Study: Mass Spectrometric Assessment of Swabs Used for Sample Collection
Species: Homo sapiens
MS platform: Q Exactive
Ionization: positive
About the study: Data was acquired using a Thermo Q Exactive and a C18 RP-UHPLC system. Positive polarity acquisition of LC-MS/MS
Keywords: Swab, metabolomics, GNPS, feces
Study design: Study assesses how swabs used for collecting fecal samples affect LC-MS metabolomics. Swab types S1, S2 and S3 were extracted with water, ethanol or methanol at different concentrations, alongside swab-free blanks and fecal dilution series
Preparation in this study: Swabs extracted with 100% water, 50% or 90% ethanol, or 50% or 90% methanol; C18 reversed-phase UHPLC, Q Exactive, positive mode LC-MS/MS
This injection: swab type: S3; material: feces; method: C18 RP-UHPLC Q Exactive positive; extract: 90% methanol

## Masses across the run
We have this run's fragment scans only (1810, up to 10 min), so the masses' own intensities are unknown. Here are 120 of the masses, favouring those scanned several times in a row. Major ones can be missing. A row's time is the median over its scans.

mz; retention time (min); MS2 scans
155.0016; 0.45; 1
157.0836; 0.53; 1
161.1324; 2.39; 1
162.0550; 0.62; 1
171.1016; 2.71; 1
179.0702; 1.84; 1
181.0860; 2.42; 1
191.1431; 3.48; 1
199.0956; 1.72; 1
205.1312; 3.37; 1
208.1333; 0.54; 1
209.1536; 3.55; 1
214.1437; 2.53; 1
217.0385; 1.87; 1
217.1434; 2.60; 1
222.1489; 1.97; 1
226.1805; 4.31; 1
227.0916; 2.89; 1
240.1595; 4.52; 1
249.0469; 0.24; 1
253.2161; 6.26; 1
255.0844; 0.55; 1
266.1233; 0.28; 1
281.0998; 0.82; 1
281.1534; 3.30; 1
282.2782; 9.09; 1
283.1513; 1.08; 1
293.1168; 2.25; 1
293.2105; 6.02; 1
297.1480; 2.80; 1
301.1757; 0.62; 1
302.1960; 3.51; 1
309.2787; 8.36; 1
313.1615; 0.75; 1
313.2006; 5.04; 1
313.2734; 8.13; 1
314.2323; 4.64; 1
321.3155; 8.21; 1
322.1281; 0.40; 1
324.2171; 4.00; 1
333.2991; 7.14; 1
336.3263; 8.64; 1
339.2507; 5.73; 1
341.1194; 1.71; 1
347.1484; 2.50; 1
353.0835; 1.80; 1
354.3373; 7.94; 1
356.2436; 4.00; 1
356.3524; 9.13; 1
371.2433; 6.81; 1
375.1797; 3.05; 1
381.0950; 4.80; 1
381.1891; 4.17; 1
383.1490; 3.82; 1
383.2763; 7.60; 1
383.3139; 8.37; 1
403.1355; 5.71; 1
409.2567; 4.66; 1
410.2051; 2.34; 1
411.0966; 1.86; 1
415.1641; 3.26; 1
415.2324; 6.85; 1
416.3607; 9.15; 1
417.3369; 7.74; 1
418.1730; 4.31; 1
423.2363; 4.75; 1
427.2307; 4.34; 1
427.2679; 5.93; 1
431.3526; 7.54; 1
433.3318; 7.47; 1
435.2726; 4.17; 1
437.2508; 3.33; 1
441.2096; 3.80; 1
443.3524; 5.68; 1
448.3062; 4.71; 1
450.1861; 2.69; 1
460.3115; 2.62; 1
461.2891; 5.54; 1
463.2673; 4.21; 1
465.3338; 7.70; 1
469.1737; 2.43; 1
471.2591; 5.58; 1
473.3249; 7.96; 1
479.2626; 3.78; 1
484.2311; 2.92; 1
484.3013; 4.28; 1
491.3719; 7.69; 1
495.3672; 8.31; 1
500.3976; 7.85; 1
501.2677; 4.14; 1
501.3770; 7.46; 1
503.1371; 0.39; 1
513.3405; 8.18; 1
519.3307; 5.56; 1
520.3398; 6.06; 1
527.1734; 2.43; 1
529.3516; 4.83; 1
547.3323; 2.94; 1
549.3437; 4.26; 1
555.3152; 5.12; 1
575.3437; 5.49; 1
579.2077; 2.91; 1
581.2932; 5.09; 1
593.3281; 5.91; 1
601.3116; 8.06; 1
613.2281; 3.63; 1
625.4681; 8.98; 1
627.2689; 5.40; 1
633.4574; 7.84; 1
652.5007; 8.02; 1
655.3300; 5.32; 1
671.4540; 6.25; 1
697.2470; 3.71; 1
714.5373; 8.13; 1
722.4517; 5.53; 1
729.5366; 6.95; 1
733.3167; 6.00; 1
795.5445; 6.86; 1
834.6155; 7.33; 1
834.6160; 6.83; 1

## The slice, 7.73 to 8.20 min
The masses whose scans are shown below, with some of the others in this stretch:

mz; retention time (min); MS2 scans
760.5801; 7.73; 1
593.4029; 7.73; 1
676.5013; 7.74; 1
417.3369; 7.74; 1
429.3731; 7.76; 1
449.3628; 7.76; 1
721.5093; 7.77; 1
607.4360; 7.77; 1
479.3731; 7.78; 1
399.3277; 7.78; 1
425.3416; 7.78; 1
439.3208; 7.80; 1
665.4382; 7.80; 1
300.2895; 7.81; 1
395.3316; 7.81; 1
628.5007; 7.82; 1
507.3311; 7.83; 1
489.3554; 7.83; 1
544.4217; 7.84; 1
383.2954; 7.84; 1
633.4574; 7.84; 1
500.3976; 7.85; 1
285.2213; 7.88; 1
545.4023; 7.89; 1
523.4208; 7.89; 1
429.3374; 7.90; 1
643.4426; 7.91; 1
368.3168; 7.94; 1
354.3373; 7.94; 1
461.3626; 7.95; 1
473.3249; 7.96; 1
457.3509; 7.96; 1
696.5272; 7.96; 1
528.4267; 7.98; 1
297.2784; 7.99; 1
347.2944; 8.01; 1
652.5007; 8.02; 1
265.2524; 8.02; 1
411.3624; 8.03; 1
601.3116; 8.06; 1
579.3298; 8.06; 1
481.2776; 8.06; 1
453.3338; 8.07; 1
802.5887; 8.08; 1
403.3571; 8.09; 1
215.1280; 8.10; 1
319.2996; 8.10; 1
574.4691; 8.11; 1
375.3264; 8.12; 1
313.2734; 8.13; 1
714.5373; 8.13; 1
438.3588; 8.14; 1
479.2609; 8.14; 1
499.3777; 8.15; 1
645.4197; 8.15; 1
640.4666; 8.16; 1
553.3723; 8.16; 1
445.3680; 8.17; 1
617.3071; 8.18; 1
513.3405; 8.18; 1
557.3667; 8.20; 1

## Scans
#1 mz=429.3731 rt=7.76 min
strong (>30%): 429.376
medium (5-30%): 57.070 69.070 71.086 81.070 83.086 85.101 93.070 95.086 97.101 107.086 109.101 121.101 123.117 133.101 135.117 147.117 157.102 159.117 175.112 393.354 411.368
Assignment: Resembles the [M+H-H2O]+ spectrum of cholestan-6-oxo-3,5-diol (LMST01010126) (CC(C)CCCC(C)C1CCC2C3CC(=O)C4(O)CC(O)CCC4(C)C3CCC12C, m/z 401.3414); the precursor differs by +C2H4. That gives C29H49O2+. Treat the relationship as a lead only.
Fragment ions:
  57.070 C4H9+
  69.070 C5H9+
  71.086 C5H11+
  81.070 C6H9+
  83.086 C6H11+
  85.101 C6H13+
  93.070 C7H9+
  95.086 C7H11+
  97.101 C7H13+
  107.086 C8H11+
  109.101 C8H13+
  123.117 C9H15+
  135.117 C10H15+
  147.117 C11H15+
  157.102 C12H13+
  159.117 C12H15+
  175.112 C12H15O+
  429.376 C29H49O2+ precursor

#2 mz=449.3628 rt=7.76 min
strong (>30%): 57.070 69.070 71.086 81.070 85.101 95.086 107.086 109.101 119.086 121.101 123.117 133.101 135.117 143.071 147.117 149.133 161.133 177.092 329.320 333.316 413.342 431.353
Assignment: Composition C28H49O4+; not identified further. Confidence 0.98.
Fragment ions:
  57.070 C4H9+
  69.070 C5H9+
  71.086 C5H11+
  81.070 C6H9+
  85.101 C6H13+
  95.086 C7H11+
  107.086 C8H11+
  109.101 C8H13+
  119.086 C9H11+
  123.117 C9H15+
  135.117 C10H15+
  143.071 C7H11O3+
  147.117 C11H15+
  149.133 C11H17+
  161.133 C12H17+
  177.092 C11H13O2+
  329.320 C24H41+
  333.316 C23H41O+
  413.342 C28H45O2+
  431.353 C28H47O3+

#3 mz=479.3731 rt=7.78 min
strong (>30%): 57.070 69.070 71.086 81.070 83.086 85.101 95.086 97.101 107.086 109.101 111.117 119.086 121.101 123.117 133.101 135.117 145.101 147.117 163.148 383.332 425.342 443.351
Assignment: Composition C29H51O5+; not identified further. Confidence 0.95.
Fragment ions:
  57.070 C4H9+
  69.070 C5H9+
  71.086 C5H11+
  81.070 C6H9+
  83.086 C6H11+
  85.101 C6H13+
  95.086 C7H11+
  97.101 C7H13+
  107.086 C8H11+
  109.101 C8H13+
  111.117 C8H15+
  119.086 C9H11+
  123.117 C9H15+
  135.117 C10H15+
  145.101 C11H13+
  147.117 C11H15+
  163.148 C12H19+
  383.332 C27H43O+
  425.342 C29H45O2+
  443.351 C29H47O3+

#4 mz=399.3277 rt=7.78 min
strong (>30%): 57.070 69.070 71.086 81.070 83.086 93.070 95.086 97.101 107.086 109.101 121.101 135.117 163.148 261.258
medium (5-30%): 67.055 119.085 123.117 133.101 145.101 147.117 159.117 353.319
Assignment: Composition C27H43O2+; not identified further. Confidence 0.98.
Fragment ions:
  57.070 C4H9+
  67.055 C5H7+
  69.070 C5H9+
  71.086 C5H11+
  81.070 C6H9+
  83.086 C6H11+
  93.070 C7H9+
  95.086 C7H11+
  97.101 C7H13+
  107.086 C8H11+
  109.101 C8H13+
  119.085 C9H11+
  123.117 C9H15+
  135.117 C10H15+
  145.101 C11H13+
  147.117 C11H15+
  159.117 C12H15+
  163.148 C12H19+
  261.258 C19H33+

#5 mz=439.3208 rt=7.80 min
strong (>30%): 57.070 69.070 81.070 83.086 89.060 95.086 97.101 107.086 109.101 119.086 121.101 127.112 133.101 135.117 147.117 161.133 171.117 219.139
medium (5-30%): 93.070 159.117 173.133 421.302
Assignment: Best ion formula, uncertain: C29H43O3+. Confidence 0.83.
Fragment ions:
  57.070 C4H9+
  69.070 C5H9+
  81.070 C6H9+
  83.086 C6H11+
  93.070 C7H9+
  95.086 C7H11+
  97.101 C7H13+
  107.086 C8H11+
  109.101 C8H13+
  119.086 C9H11+
  127.112 C8H15O+
  135.117 C10H15+
  147.117 C11H15+
  159.117 C12H15+
  161.133 C12H17+
  171.117 C13H15+
  173.133 C13H17+
  219.139 C14H19O2+

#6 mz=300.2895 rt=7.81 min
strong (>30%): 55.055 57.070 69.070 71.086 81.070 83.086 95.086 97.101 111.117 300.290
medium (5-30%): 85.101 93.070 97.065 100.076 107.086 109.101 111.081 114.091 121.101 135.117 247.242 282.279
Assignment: Composition C18H38NO2+; not identified further. Confidence 1.00.
Fragment ions:
  55.055 C4H7+
  57.070 C4H9+
  69.070 C5H9+
  71.086 C5H11+
  81.070 C6H9+
  83.086 C6H11+
  85.101 C6H13+
  93.070 C7H9+
  95.086 C7H11+
  97.065 C6H9O+
  97.101 C7H13+
  100.076 C5H10NO+
  107.086 C8H11+
  109.101 C8H13+
  111.081 C7H11O+
  111.117 C8H15+
  114.091 C6H12NO+
  135.117 C10H15+
  247.242 C18H31+
  282.279 C18H36NO+
  300.290 C18H38NO2+ precursor

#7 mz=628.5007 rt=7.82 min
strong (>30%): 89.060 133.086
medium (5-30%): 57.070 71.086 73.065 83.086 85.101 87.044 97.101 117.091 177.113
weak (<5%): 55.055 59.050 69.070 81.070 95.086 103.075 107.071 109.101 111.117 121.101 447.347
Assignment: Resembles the [M+NH4]+ spectrum of Polidocanol (CCCCCCCCCCCCOCCOCCOCCOCCOCCOCCOCCOCCOCCO, m/z 600.4681); the precursor differs by +C2H4. So [M+NH4]+ of C32H66O10. Most simply C2H4 more (chain two carbons longer, or two methyls), position undetermined. The scaffold is a hypothesis.
Fragment ions:
  55.055 C4H7+
  57.070 C4H9+
  69.070 C5H9+
  71.086 C5H11+
  73.065 C4H9O+
  83.086 C6H11+
  85.101 C6H13+
  87.044 C4H7O2+
  89.060 C4H9O2+
  97.101 C7H13+
  107.071 C4H11O3+
  111.117 C8H15+
  117.091 C6H13O2+
  177.113 C8H17O4+

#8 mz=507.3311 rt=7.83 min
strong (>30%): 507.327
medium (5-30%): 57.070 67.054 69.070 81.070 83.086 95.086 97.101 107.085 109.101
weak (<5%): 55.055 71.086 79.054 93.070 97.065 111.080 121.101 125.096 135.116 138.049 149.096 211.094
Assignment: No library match. Candidate ion formulas, none certain: C29H47O7+ 0.85. Assuming C29H47O7+: assigned ions: 149.096 C10H13O+, 135.116 C10H15+, 111.080 C7H11O+, 109.101 C8H13+, 107.085 C8H11+, 97.101 C7H13+, 97.065 C6H9O+, 95.086 C7H11+, 93.070 C7H9+, 83.086 C6H11+, 81.070 C6H9+, 79.054 C6H7+, 71.086 C5H11+, 69.070 C5H9+, 67.054 C5H7+, 57.070 C4H9+, 55.055 C4H7+.

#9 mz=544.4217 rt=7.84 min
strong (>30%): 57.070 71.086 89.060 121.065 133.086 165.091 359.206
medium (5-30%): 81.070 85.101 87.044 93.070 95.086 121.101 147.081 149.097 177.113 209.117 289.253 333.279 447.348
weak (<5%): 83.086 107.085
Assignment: Likely formula C30H54O7 ([M+NH4]+, ion C30H58NO7+). Confidence 0.99.
Fragment ions:
  57.070 C4H9+
  71.086 C5H11+
  81.070 C6H9+
  85.101 C6H13+
  87.044 C4H7O2+
  93.070 C7H9+
  95.086 C7H11+
  107.085 C8H11+
  121.065 C8H9O+
  147.081 C10H11O+
  149.097 C10H13O+
  165.091 C10H13O2+
  209.117 C12H17O3+
  289.253 C20H33O+
  359.206 C18H31O7+
  447.348 C28H47O4+

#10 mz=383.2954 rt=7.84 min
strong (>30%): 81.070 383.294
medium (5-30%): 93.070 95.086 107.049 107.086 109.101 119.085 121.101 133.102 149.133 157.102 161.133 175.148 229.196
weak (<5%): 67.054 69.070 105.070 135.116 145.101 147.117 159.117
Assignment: Composition C26H39O2+; not identified further. Confidence 0.99.
Fragment ions:
  67.054 C5H7+
  69.070 C5H9+
  81.070 C6H9+
  93.070 C7H9+
  95.086 C7H11+
  105.070 C8H9+
  107.049 C7H7O+
  107.086 C8H11+
  109.101 C8H13+
  119.085 C9H11+
  135.116 C10H15+
  145.101 C11H13+
  147.117 C11H15+
  149.133 C11H17+
  157.102 C12H13+
  159.117 C12H15+
  161.133 C12H17+
  175.148 C13H19+
  229.196 C17H25+
  383.294 C26H39O2+ precursor

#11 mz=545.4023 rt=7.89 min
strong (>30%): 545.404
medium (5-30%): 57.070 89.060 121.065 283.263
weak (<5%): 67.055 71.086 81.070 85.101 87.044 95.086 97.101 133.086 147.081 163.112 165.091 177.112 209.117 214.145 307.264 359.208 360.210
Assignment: Tentatively CCCCCCCCCCCCCCOCCOCCOCCOCCOCCOCCOCCO or a related isomer (C28H58O8, [M+Na]+). This ion alone may not settle the call. Confidence 0.51.
Fragment ions:
  57.070 C4H9+
  67.055 C5H7+
  71.086 C5H11+
  81.070 C6H9+
  85.101 C6H13+
  87.044 C4H7O2+
  95.086 C7H11+
  97.101 C7H13+
  121.065 C8H9O+
  147.081 C10H11O+
  163.112 C11H15O+
  165.091 C10H13O2+
  209.117 C12H17O3+
  283.263 C18H35O2+
  545.404 C28H58NaO8+ precursor

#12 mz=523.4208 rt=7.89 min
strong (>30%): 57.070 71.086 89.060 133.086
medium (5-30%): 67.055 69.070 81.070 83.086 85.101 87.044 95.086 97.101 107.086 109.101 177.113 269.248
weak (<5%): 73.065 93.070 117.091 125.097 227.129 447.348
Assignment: Comes out with scan 11, and the two masses fit one molecule, C28H58O8, as [M+Na]+ there and [M+H]+ here. So this ion is probably C28H59O8+.
Fragment ions:
  57.070 C4H9+
  67.055 C5H7+
  69.070 C5H9+
  71.086 C5H11+
  81.070 C6H9+
  83.086 C6H11+
  85.101 C6H13+
  87.044 C4H7O2+
  95.086 C7H11+
  97.101 C7H13+
  107.086 C8H11+
  109.101 C8H13+
  269.248 C17H33O2+
Ranked candidates for C28H58O8 [M+H]+:
  CCCCCCCCCCCCCCOCCOCCOCCOCCOCCOCCOCCO 0.48
  CCCCCCCCCCCC(C)COCCOCCOCCOCCOCCOCCOCCO (in silico) 0.03
  not listed 0.49

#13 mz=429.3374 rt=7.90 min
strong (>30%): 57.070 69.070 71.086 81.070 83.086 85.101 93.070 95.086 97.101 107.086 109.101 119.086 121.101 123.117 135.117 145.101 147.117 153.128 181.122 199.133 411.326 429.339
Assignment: Level 3: C28H44O3 | [M+H]+ | Ergosterol peroxide or isomer | CC(C)C(C)C=CC(C)C1CCC2C1(C)CCC1C23C=CC2(CC(O)CCC12C)OO3.
Fragment ions:
  57.070 C4H9+
  69.070 C5H9+
  71.086 C5H11+
  81.070 C6H9+
  83.086 C6H11+
  93.070 C7H9+
  95.086 C7H11+
  97.101 C7H13+
  107.086 C8H11+
  109.101 C8H13+
  119.086 C9H11+
  123.117 C9H15+
  135.117 C10H15+
  145.101 C11H13+
  147.117 C11H15+
  429.339 C28H45O3+ precursor

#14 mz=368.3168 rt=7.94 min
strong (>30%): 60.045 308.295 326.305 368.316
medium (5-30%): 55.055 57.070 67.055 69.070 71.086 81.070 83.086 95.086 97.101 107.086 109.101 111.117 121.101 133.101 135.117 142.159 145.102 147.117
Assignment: Composition C22H42NO3+; not identified further. Confidence 0.98.
Fragment ions:
  55.055 C4H7+
  57.070 C4H9+
  60.045 C2H6NO+
  67.055 C5H7+
  69.070 C5H9+
  71.086 C5H11+
  81.070 C6H9+
  83.086 C6H11+
  95.086 C7H11+
  97.101 C7H13+
  107.086 C8H11+
  109.101 C8H13+
  111.117 C8H15+
  135.117 C10H15+
  142.159 C9H20N+
  145.102 C11H13+
  147.117 C11H15+
  308.295 C20H38NO+
  326.305 C20H40NO2+
  368.316 C22H42NO3+ precursor

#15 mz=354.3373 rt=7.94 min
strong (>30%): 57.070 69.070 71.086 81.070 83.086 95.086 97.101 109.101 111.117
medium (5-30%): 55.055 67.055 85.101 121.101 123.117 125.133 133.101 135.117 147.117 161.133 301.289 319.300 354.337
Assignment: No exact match. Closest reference: FA 22:1 amide ([M+H]+ 338.3417), shifted by +15.9949 (+O). That gives C22H43NO2 ([M+H]+). Likely change: an extra oxygen (hydroxylated or oxidized form). The scaffold is a hypothesis.
Fragment ions:
  55.055 C4H7+
  57.070 C4H9+
  67.055 C5H7+
  69.070 C5H9+
  71.086 C5H11+
  81.070 C6H9+
  83.086 C6H11+
  85.101 C6H13+
  95.086 C7H11+
  97.101 C7H13+
  109.101 C8H13+
  111.117 C8H15+
  123.117 C9H15+
  125.133 C9H17+
  135.117 C10H15+
  319.300 C22H39O+
  354.337 C22H44NO2+ precursor

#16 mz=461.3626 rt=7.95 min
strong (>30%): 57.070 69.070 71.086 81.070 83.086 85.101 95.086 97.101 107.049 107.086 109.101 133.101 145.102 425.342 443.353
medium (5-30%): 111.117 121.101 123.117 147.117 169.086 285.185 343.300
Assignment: Level 3: related to the [M+H]+ ion of cholestan-6-oxo-3,5-diol (LMST01010126), CC(C)CCCC(C)C1CCC2C3CC(=O)C4(O)CC(O)CCC4(C)C3CCC12C, with +C2H2O (+42.0106 Da). Ion C29H49O4+, neutral C29H48O4. The scaffold is a hypothesis.
Fragment ions:
  57.070 C4H9+
  69.070 C5H9+
  71.086 C5H11+
  81.070 C6H9+
  83.086 C6H11+
  85.101 C6H13+
  95.086 C7H11+
  97.101 C7H13+
  107.086 C8H11+
  109.101 C8H13+
  111.117 C8H15+
  123.117 C9H15+
  145.102 C11H13+
  147.117 C11H15+
  425.342 C29H45O2+
  443.353 C29H47O3+

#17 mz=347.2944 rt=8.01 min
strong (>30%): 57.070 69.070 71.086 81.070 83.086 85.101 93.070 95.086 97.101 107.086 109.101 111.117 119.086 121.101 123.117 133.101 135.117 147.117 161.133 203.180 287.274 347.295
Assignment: Composition C23H39O2+; not identified further. Confidence 0.99.
Fragment ions:
  57.070 C4H9+
  69.070 C5H9+
  71.086 C5H11+
  81.070 C6H9+
  83.086 C6H11+
  85.101 C6H13+
  93.070 C7H9+
  95.086 C7H11+
  97.101 C7H13+
  107.086 C8H11+
  109.101 C8H13+
  111.117 C8H15+
  119.086 C9H11+
  123.117 C9H15+
  135.117 C10H15+
  147.117 C11H15+
  161.133 C12H17+
  203.180 C15H23+
  287.274 C21H35+
  347.295 C23H39O2+ precursor

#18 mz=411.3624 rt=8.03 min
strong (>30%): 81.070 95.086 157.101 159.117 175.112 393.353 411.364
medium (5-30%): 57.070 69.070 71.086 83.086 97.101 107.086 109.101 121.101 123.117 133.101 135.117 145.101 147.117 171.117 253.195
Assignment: Composition C29H47O+; not identified further. Confidence 1.00.
Fragment ions:
  57.070 C4H9+
  69.070 C5H9+
  71.086 C5H11+
  81.070 C6H9+
  83.086 C6H11+
  95.086 C7H11+
  97.101 C7H13+
  107.086 C8H11+
  109.101 C8H13+
  123.117 C9H15+
  135.117 C10H15+
  145.101 C11H13+
  147.117 C11H15+
  157.101 C12H13+
  159.117 C12H15+
  171.117 C13H15+
  175.112 C12H15O+
  253.195 C19H25+
  393.353 C29H45+
  411.364 C29H47O+ precursor

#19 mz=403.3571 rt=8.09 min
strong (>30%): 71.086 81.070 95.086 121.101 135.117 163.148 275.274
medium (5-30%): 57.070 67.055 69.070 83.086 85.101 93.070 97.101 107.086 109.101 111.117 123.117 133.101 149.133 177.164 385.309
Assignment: Composition C27H47O2+; not identified further. Confidence 0.98.
Fragment ions:
  57.070 C4H9+
  67.055 C5H7+
  69.070 C5H9+
  71.086 C5H11+
  81.070 C6H9+
  83.086 C6H11+
  85.101 C6H13+
  93.070 C7H9+
  95.086 C7H11+
  97.101 C7H13+
  107.086 C8H11+
  109.101 C8H13+
  111.117 C8H15+
  123.117 C9H15+
  135.117 C10H15+
  149.133 C11H17+
  163.148 C12H19+
  177.164 C13H21+
  275.274 C20H35+

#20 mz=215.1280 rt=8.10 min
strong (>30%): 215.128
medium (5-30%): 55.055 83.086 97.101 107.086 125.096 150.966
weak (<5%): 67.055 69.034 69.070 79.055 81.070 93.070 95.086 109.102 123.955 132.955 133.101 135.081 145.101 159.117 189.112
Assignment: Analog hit: Azelaic acid | O=C(O)CCCCCCCC(=O)O | [M+H]+ | delta +26.0157 | +C2H2. So [M+H]+ of C11H18O4. Treat the relationship as a lead only.
Fragment ions:
  55.055 C4H7+
  67.055 C5H7+
  69.034 C4H5O+
  69.070 C5H9+
  79.055 C6H7+
  81.070 C6H9+
  83.086 C6H11+
  93.070 C7H9+
  95.086 C7H11+
  97.101 C7H13+
  107.086 C8H11+
  109.102 C8H13+
  135.081 C9H11O+
  189.112 C9H17O4+
  215.128 C11H19O4+ precursor

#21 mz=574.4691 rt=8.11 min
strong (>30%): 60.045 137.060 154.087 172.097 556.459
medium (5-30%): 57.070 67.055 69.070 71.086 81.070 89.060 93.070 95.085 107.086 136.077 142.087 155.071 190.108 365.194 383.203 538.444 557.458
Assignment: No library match. Candidate ion formulas, none certain: C32H64NO7+ 0.85. Top candidate: [M+H]+ of C32H63NO7. Assuming C32H64NO7+: fragment formulas: 556.459 C32H62NO6+, 190.108 C8H16NO4+, 172.097 C8H14NO3+, 155.071 C8H11O3+, 154.087 C8H12NO2+, 142.087 C7H12NO2+, 137.060 C8H9O2+, 136.077 C8H10NO+, 107.086 C8H11+, 95.085 C7H11+, 93.070 C7H9+, 81.070 C6H9+, 71.086 C5H11+, 69.070 C5H9+, 67.055 C5H7+, 60.045 C2H6NO+, 57.070 C4H9+. Precursor loses H2O to 556.459.

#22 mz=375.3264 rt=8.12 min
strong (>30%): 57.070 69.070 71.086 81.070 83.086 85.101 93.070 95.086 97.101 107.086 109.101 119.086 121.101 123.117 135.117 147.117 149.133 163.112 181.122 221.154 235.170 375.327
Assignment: Level 4: C25H43O2+.
Fragment ions:
  57.070 C4H9+
  69.070 C5H9+
  71.086 C5H11+
  81.070 C6H9+
  83.086 C6H11+
  85.101 C6H13+
  93.070 C7H9+
  95.086 C7H11+
  97.101 C7H13+
  107.086 C8H11+
  109.101 C8H13+
  119.086 C9H11+
  123.117 C9H15+
  135.117 C10H15+
  147.117 C11H15+
  149.133 C11H17+
  163.112 C11H15O+
  181.122 C11H17O2+
  221.154 C14H21O2+
  235.170 C15H23O2+
  375.327 C25H43O2+ precursor

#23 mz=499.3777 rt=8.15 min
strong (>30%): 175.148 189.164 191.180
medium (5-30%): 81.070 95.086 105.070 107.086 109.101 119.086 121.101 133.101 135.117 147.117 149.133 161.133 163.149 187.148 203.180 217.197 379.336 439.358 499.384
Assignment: Composition C32H51O4+; not identified further. Confidence 1.00. Likely class: Prenol lipids.
Fragment ions:
  81.070 C6H9+
  95.086 C7H11+
  105.070 C8H9+
  107.086 C8H11+
  109.101 C8H13+
  119.086 C9H11+
  135.117 C10H15+
  147.117 C11H15+
  149.133 C11H17+
  161.133 C12H17+
  163.149 C12H19+
  175.148 C13H19+
  187.148 C14H19+
  189.164 C14H21+
  191.180 C14H23+
  203.180 C15H23+
  379.336 C28H43+
  439.358 C30H47O2+
  499.384 C32H51O4+ precursor

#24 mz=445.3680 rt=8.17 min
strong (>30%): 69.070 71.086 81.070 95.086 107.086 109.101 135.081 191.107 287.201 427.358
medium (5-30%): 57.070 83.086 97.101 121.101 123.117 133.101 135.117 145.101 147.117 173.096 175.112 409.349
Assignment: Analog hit: cholestan-6-oxo-3,5-diol (LMST01010126) | CC(C)CCCC(C)C1CCC2C3CC(=O)C4(O)CC(O)CCC4(C)C3CCC12C | [M+H-H2O]+ | delta +44.0262 | +C2H4O. Ion formula C29H49O3+. The link is tentative.
Fragment ions:
  57.070 C4H9+
  69.070 C5H9+
  71.086 C5H11+
  81.070 C6H9+
  83.086 C6H11+
  95.086 C7H11+
  97.101 C7H13+
  107.086 C8H11+
  109.101 C8H13+
  123.117 C9H15+
  135.081 C9H11O+
  135.117 C10H15+
  145.101 C11H13+
  147.117 C11H15+
  175.112 C12H15O+
  409.349 C29H45O+
  427.358 C29H47O2+

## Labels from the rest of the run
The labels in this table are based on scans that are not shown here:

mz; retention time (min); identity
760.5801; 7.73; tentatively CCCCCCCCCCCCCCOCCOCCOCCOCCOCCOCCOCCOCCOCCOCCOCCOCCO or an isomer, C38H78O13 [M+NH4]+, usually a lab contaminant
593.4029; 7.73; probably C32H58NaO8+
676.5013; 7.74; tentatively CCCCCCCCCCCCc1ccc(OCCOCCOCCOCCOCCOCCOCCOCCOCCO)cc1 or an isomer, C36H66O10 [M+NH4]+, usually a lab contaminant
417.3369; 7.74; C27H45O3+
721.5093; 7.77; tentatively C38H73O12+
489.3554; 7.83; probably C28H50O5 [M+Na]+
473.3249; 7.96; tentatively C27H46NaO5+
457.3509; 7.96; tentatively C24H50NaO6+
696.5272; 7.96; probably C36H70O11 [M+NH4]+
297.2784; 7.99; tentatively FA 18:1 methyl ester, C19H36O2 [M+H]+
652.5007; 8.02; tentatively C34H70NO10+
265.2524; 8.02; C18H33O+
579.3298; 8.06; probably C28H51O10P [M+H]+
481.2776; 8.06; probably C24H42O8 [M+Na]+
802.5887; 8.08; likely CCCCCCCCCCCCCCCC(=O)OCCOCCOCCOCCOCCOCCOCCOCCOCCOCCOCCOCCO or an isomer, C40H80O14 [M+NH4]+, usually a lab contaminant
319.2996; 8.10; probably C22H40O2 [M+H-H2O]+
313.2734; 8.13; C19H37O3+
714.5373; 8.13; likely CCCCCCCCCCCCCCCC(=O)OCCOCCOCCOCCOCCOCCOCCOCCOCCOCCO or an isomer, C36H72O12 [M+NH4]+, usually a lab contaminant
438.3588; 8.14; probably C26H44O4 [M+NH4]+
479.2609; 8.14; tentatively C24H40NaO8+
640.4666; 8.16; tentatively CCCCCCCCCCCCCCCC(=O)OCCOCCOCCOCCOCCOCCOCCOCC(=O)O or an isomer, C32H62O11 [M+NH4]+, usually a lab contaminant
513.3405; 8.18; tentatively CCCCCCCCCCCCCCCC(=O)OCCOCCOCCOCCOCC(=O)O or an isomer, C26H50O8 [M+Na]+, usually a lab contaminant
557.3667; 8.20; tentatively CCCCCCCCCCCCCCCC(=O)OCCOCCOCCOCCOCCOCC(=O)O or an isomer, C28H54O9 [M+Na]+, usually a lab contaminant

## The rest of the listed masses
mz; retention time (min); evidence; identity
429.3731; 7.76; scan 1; C29H49O2+
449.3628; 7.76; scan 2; C28H49O4+
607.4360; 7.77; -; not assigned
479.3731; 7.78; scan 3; C29H51O5+
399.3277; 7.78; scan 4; C27H43O2+
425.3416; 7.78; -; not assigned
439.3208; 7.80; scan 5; tentatively C29H43O3+
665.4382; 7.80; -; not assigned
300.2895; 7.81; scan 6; C18H38NO2+
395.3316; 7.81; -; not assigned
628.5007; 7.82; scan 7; probably C32H66O10 [M+NH4]+
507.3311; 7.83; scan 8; not assigned
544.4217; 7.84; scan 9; probably C30H54O7 [M+NH4]+
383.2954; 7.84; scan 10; C26H39O2+
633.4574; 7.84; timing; probably [M+Na]+ of the molecule that gives 628.5007 (C32H66O10)
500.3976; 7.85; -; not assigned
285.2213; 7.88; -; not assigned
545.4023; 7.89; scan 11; tentatively CCCCCCCCCCCCCCOCCOCCOCCOCCOCCOCCOCCO or an isomer, C28H58O8 [M+Na]+, usually a lab contaminant
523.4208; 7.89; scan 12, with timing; probably [M+H]+ of the molecule that gives 545.4023 (tentatively CCCCCCCCCCCCCCOCCOCCOCCOCCOCCOCCOCCO or an isomer), usually a lab contaminant
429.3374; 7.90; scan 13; tentatively Ergosterol peroxide or an isomer, C28H44O3 [M+H]+
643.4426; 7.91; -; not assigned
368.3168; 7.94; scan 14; C22H42NO3+
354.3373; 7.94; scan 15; probably C22H43NO2 [M+H]+
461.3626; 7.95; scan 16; probably C29H48O4 [M+H]+
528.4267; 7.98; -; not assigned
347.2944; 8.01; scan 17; C23H39O2+
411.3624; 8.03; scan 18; C29H47O+
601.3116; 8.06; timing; probably [M+Na]+ of the molecule that gives 579.3298 (C28H51O10P)
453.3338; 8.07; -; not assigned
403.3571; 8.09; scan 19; C27H47O2+
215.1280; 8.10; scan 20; probably C11H18O4 [M+H]+
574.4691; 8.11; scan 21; not assigned
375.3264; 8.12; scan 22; C25H43O2+
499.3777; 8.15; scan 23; C32H51O4+
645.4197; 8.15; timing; probably [M+Na]+ of the molecule that gives 640.4666 (C32H62O11), usually a lab contaminant
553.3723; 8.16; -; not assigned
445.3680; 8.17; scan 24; C29H49O3+
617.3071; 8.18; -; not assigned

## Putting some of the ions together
- At 7.82 min, 2 masses probably come from one molecule, C32H66O10: 628.5007 [M+NH4]+ and 633.4574 [M+Na]+.
- At 7.89 min, 2 masses probably come from one molecule, tentatively CCCCCCCCCCCCCCOCCOCCOCCOCCOCCOCCOCCO or an isomer (C28H58O8), usually a lab contaminant: 545.4023 [M+Na]+ and 523.4208 [M+H]+.
- At 8.06 min, 2 masses probably come from one molecule, C28H51O10P: 579.3298 [M+H]+ and 601.3116 [M+Na]+.
- At 8.16 min, 2 masses probably come from one molecule, tentatively CCCCCCCCCCCCCCCC(=O)OCCOCCOCCOCCOCCOCCOCCOCC(=O)O or an isomer (C32H62O11), usually a lab contaminant: 640.4666 [M+NH4]+ and 645.4197 [M+Na]+.